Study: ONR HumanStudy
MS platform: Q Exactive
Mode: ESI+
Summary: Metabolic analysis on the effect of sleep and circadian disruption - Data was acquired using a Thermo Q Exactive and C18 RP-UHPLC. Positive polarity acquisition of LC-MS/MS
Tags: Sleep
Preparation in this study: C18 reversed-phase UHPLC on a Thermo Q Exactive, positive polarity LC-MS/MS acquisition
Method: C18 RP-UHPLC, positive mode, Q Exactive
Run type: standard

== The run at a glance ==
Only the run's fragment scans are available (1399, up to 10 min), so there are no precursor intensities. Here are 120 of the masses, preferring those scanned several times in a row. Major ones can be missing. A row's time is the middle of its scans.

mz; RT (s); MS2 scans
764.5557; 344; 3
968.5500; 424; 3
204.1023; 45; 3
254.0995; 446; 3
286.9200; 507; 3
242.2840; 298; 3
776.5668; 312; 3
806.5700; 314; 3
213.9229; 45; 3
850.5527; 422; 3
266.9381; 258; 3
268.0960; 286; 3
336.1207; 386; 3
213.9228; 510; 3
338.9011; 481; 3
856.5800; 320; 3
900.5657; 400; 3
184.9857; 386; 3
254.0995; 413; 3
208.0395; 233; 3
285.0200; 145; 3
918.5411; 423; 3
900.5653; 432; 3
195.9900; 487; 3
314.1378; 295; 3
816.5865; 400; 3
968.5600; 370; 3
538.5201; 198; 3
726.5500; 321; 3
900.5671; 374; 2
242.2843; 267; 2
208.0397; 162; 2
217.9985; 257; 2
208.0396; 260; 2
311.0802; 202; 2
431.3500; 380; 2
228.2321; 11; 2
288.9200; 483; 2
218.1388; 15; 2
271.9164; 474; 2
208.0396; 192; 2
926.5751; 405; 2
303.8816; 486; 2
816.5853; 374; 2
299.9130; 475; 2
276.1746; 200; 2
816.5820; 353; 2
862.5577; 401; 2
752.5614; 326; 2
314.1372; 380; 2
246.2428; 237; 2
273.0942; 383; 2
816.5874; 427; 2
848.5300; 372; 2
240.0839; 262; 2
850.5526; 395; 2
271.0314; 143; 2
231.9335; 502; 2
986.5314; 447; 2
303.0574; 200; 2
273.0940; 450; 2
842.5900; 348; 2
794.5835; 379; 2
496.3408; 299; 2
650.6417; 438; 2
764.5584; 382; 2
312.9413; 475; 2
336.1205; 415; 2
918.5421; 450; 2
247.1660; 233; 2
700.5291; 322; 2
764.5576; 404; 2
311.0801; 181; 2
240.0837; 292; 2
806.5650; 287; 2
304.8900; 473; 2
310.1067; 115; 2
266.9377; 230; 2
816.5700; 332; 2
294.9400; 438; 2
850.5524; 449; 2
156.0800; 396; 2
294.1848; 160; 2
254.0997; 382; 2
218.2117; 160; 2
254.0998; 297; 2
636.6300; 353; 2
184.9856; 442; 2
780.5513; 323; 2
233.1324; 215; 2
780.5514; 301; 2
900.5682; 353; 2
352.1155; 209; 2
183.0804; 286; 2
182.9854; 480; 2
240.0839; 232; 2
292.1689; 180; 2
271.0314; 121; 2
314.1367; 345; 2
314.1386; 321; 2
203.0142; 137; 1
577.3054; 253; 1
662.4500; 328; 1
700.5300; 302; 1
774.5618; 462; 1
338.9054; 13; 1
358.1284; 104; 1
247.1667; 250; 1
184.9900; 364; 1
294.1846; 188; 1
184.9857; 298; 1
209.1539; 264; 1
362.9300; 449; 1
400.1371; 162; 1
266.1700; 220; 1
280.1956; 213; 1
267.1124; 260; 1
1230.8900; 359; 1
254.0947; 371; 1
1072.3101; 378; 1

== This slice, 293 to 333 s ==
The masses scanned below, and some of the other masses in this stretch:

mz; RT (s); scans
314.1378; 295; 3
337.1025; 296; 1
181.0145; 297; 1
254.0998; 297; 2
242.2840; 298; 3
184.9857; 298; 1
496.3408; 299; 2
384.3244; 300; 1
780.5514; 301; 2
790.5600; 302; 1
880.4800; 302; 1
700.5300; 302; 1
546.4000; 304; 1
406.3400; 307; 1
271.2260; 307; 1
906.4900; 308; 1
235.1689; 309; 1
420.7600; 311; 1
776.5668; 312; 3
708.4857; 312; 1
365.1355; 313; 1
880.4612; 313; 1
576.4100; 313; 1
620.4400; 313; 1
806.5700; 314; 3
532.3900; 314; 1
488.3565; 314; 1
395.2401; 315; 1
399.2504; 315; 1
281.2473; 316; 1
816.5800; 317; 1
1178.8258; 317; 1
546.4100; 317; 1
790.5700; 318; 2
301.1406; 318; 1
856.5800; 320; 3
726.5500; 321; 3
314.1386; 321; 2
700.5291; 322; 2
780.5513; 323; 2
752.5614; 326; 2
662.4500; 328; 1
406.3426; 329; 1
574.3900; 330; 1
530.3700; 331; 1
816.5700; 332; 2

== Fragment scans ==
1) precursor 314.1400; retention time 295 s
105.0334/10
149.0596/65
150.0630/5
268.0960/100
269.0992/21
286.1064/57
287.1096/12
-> The ion is C18H20NO4+. Estimated probability 1.00. Likely class: Coumarins and derivatives.
Peak assignments: 105.0334 = C7H5O+ | 149.0596 = C9H9O2+ | 268.0960 = C16H14NO3+ (loss of C2H6O) | 286.1064 = C16H16NO4+ (loss of C2H4)

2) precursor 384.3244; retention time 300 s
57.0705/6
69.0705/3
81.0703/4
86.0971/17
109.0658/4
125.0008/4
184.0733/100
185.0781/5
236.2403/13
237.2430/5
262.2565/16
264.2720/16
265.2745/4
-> Formula: undetermined. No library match.

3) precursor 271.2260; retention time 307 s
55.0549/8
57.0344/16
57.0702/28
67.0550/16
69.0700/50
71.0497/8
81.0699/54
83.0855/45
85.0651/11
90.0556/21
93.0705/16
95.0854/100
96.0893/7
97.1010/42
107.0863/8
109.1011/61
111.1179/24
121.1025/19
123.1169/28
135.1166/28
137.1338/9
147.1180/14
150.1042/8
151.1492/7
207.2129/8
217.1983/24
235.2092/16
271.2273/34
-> The ion is C16H31O3+. Estimated probability 0.99.
Peak assignments: 55.0549 = C4H7+ | 57.0344 = C3H5O+ | 57.0702 = C4H9+ | 67.0550 = C5H7+ | 69.0700 = C5H9+ | 71.0497 = C4H7O+ | 81.0699 = C6H9+ | 83.0855 = C6H11+ | 85.0651 = C5H9O+ | 93.0705 = C7H9+ | 95.0854 = C7H11+ | 97.1010 = C7H13+ | 107.0863 = C8H11+ | 109.1011 = C8H13+ | 111.1179 = C8H15+ | 123.1169 = C9H15+ | 135.1166 = C10H15+ | 137.1338 = C10H17+ | 147.1180 = C11H15+ | 151.1492 = C11H19+ | 271.2273 = precursor
Chance of each structure for C16H30O3 [M+H]+: 9-Oxohexadecanoic acid, CCCCCCCC(=O)CCCCCCCC(=O)O: 24% | 10-keto palmitic acid, CCCCCCC(=O)CCCCCCCCC(=O)O: 5% | not listed: 71%

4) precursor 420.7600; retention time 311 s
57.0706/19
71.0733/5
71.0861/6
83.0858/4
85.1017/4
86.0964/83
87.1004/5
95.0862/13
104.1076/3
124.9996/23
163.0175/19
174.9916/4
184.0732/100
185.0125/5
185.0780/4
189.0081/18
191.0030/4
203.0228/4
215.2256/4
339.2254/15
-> Formula: undetermined. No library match.

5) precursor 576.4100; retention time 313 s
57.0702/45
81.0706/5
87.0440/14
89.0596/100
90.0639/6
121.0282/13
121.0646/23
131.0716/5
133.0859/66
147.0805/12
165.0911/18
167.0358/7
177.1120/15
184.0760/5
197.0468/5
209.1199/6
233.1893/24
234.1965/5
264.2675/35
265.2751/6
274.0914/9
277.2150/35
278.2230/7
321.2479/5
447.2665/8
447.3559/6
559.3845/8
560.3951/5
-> The ion is C30H58NO9+. Estimated probability 1.00.
Peak assignments: 57.0702 = C4H9+ | 81.0706 = C6H9+ | 87.0440 = C4H7O2+ | 89.0596 = C4H9O2+ | 121.0282 = C7H5O2+ | 121.0646 = C8H9O+ | 133.0859 = C6H13O3+ | 147.0805 = C10H11O+ | 165.0911 = C10H13O2+ | 177.1120 = C8H17O4+ | 184.0760 = C12H10NO+ | 233.1893 = C16H25O+ | 264.2675 = C18H34N+ | 274.0914 = C11H16NO7+ | 277.2150 = C18H29O2+ | 559.3845 = C30H55O9+ (loss of NH3)

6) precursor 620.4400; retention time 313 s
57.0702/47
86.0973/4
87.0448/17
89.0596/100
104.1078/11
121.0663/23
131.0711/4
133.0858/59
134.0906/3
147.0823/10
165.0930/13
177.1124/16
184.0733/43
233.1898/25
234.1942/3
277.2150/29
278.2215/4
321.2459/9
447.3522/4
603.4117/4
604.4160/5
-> The ion is best explained as C32H62NO10+.
Peak assignments: 57.0702 = C4H9+ | 87.0448 = C4H7O2+ | 89.0596 = C4H9O2+ | 104.1078 = C5H14NO+ | 131.0711 = C6H11O3+ | 133.0858 = C6H13O3+ | 177.1124 = C8H17O4+ | 233.1898 = C16H25O+ | 277.2150 = C18H29O2+ | 603.4117 = C32H59O10+ (loss of NH3)

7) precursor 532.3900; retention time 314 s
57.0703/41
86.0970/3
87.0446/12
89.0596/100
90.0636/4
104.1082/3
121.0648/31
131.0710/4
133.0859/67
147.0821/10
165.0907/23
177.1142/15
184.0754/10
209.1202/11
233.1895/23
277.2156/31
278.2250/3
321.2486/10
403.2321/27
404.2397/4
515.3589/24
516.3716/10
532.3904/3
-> Formula: undetermined. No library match.

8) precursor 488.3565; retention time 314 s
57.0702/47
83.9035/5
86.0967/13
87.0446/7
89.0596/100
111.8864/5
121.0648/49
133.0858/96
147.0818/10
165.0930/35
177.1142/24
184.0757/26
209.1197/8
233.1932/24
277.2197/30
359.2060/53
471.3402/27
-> The ion is C26H50NO7+. Estimated probability 1.00. Likely class: Benzene and substituted derivatives.
Peak assignments: 57.0702 = C4H9+ | 87.0446 = C4H7O2+ | 121.0648 = C8H9O+ | 184.0757 = C12H10NO+ | 359.2060 = C18H31O7+

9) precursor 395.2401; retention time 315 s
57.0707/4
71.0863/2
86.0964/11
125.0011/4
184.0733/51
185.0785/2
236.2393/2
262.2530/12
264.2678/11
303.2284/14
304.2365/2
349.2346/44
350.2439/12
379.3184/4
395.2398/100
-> Precursor loses CH2O2 to 349.2346. Formula: undetermined. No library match.

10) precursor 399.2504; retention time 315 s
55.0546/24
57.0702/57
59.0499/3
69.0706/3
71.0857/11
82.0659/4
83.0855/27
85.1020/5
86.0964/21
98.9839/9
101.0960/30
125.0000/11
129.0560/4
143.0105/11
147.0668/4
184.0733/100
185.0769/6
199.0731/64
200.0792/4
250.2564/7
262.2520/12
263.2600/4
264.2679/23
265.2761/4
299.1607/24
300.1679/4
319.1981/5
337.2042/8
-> C19H32N6NaO2+ fits the precursor's mass; [M+Na]+ of C19H32N6O2. Structure not assigned.
Peak assignments: 55.0546 = C4H7+ | 57.0702 = C4H9+ | 71.0857 = C5H11+ | 83.0855 = C6H11+ | 85.1020 = C6H13+ | 86.0964 = C5H12N+ | 101.0960 = C6H13O+ | 143.0105 = C7H4NaO2+

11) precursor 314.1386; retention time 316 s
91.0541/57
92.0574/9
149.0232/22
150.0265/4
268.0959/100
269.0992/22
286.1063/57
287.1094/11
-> Likely Coumarin 314, CCOC(=O)c1cc2cc3c4c(c2oc1=O)CCCN4CCC3 (C18H19NO4, [M+H]+). Estimated probability 0.88. Likely class: Coumarins and derivatives.
Peak assignments: 91.0541 = C7H7+ benzyl/tropylium | 149.0232 = C8H5O3+ | 268.0959 = C16H14NO3+ (loss of C2H6O) | 286.1063 = C16H16NO4+ (loss of C2H4)
Chance of each structure for C18H19NO4 [M+H]+: Coumarin 314, CCOC(=O)c1cc2cc3c4c(c2oc1=O)CCCN4CCC3: 88% | not listed: 12%

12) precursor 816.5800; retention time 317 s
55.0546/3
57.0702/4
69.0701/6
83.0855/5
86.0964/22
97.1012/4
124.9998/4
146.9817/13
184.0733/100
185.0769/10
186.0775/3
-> A weak lead: PC 36:3;O2, C44H82NO10P, [M+H]+. A better scan would help confirm this. Estimated probability 0.69.
Peak assignments: 69.0701 = C5H9+ | 83.0855 = C6H11+ | 86.0964 = C5H12N+ | 124.9998 = C2H6O4P+ | 184.0733 = C5H15NO4P+

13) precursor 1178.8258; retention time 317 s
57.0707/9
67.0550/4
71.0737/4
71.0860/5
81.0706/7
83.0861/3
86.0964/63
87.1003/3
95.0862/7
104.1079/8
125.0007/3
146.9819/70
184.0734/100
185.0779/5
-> Formula: undetermined. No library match.

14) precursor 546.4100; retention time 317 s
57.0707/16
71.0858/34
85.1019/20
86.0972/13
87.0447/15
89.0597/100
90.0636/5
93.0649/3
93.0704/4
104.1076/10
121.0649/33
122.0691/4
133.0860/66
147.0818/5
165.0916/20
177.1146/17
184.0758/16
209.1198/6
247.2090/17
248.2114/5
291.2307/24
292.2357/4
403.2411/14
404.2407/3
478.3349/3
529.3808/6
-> Candidate ion formulas, none certain: C28H56N3O7+, score 0.46. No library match.

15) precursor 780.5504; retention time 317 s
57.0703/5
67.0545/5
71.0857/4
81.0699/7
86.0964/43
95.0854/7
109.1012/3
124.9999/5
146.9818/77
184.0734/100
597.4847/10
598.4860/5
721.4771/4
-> A weak lead: PC 36:5, C44H78NO8P, [M+H]+. Estimated probability 0.68.
Peak assignments: 57.0703 = C4H9+ | 67.0545 = C5H7+ | 71.0857 = C5H11+ | 81.0699 = C6H9+ | 86.0964 = C5H12N+ | 95.0854 = C7H11+ | 124.9999 = C2H6O4P+ | 184.0734 = C5H15NO4P+ | 721.4771 = C41H70O8P+ (loss of C3H9N)

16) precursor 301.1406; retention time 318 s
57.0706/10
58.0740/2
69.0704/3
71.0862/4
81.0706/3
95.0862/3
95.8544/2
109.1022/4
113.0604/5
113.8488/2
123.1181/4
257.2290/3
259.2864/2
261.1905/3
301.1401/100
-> Tentative composition C16H22NaO4+. Estimated probability 0.74.
Peak assignments: 57.0706 = C4H9+ | 69.0704 = C5H9+ | 71.0862 = C5H11+ | 81.0706 = C6H9+ | 95.0862 = C7H11+ | 109.1022 = C8H13+ | 113.0604 = C6H9O2+ | 123.1181 = C9H15+ | 301.1401 = precursor

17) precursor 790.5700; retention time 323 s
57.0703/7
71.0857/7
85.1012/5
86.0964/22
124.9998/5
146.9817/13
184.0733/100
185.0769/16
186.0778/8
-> Tentative composition C44H82NNaO7P+. Estimated probability 0.56. Likely class: Glycerophospholipids.
Peak assignments: 57.0703 = C4H9+ | 71.0857 = C5H11+ | 85.1012 = C6H13+ | 86.0964 = C5H12N+ | 146.9817 = C2H5NaO4P+

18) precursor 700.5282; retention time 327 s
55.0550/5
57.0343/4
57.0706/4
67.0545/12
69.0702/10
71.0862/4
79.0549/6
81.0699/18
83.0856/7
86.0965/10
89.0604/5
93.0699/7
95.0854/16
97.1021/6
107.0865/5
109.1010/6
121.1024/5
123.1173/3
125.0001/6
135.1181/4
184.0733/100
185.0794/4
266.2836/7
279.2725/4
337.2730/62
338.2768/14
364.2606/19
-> The ion is C39H75NO7P+. Estimated probability 1.00. Likely class: Glycerophospholipids.
Peak assignments: 55.0550 = C4H7+ | 57.0343 = C3H5O+ | 57.0706 = C4H9+ | 67.0545 = C5H7+ | 69.0702 = C5H9+ | 79.0549 = C6H7+ | 81.0699 = C6H9+ | 83.0856 = C6H11+ | 86.0965 = C5H12N+ | 93.0699 = C7H9+ | 95.0854 = C7H11+ | 97.1021 = C7H13+ | 107.0865 = C8H11+ | 109.1010 = C8H13+ | 121.1024 = C9H13+ | 125.0001 = C2H6O4P+ | 184.0733 = C5H15NO4P+ | 266.2836 = C18H36N+ | 337.2730 = C21H37O3+ | 364.2606 = C18H39NO4P+

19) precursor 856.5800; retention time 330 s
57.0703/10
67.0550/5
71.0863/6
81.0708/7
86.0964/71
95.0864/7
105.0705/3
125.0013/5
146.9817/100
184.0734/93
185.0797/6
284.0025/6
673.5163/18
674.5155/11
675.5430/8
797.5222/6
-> Tentative composition C48H84NNaO8P+. Estimated probability 0.52. Likely class: Glycerophospholipids.
Peak assignments: 57.0703 = C4H9+ | 67.0550 = C5H7+ | 71.0863 = C5H11+ | 81.0708 = C6H9+ | 86.0964 = C5H12N+ | 95.0864 = C7H11+ | 146.9817 = C2H5NaO4P+

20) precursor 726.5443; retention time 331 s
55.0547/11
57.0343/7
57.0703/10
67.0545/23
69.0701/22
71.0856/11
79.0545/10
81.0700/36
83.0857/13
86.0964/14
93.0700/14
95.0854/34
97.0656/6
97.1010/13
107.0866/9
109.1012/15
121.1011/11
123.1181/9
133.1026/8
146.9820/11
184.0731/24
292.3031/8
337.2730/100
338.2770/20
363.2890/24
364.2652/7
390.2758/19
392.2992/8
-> The ion is C41H77NO7P+. Estimated probability 1.00. Likely class: Glycerophospholipids.
Peak assignments: 55.0547 = C4H7+ | 57.0343 = C3H5O+ | 57.0703 = C4H9+ | 67.0545 = C5H7+ | 69.0701 = C5H9+ | 71.0856 = C5H11+ | 79.0545 = C6H7+ | 81.0700 = C6H9+ | 83.0857 = C6H11+ | 86.0964 = C5H12N+ | 93.0700 = C7H9+ | 95.0854 = C7H11+ | 97.0656 = C6H9O+ | 97.1010 = C7H13+ | 107.0866 = C8H11+ | 109.1012 = C8H13+ | 121.1011 = C9H13+ | 123.1181 = C9H15+ | 184.0731 = C5H15NO4P+ | 337.2730 = C21H37O3+ | 363.2890 = C23H39O3+ | 364.2652 = C25H34NO+ | 390.2758 = C20H41NO4P+

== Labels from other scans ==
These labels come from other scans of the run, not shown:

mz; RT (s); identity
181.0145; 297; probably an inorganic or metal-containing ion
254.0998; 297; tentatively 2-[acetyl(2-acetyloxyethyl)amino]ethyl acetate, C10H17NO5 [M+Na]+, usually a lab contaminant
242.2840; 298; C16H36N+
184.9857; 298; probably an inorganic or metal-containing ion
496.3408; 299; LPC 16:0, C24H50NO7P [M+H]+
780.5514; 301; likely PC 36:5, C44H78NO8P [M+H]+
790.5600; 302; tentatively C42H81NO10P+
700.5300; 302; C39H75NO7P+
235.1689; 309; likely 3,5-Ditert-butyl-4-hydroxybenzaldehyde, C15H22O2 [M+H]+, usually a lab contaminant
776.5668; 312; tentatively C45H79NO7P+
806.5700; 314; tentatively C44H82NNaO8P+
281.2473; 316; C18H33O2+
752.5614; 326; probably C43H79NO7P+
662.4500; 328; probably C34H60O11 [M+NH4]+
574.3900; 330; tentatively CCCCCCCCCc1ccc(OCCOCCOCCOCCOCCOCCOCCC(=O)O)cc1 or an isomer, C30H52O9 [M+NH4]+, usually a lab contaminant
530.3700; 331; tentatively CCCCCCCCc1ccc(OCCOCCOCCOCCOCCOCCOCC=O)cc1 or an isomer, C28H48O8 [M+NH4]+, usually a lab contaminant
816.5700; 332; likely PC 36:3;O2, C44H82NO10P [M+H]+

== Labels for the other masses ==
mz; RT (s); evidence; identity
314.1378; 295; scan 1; C18H20NO4+
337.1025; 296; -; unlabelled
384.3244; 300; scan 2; unlabelled
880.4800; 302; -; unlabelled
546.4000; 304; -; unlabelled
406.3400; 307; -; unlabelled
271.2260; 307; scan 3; C16H31O3+
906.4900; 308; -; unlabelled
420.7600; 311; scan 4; unlabelled
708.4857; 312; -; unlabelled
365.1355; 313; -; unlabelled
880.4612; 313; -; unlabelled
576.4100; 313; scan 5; C30H58NO9+
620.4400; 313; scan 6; C32H62NO10+
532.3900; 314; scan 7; unlabelled
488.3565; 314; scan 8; C26H50NO7+
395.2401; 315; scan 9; unlabelled
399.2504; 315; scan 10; probably C19H32N6O2 [M+Na]+
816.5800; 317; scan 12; tentatively PC 36:3;O2, C44H82NO10P [M+H]+
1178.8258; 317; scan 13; unlabelled
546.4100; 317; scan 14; unlabelled
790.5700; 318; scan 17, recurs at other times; tentatively C44H82NNaO7P+ (perhaps background, or a peak's tail)
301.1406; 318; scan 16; tentatively C16H22NaO4+
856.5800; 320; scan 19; tentatively C48H84NNaO8P+
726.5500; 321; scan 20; C41H77NO7P+
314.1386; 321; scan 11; likely Coumarin 314, C18H19NO4 [M+H]+, usually a lab contaminant
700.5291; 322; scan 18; C39H75NO7P+
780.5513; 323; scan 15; tentatively PC 36:5, C44H78NO8P [M+H]+
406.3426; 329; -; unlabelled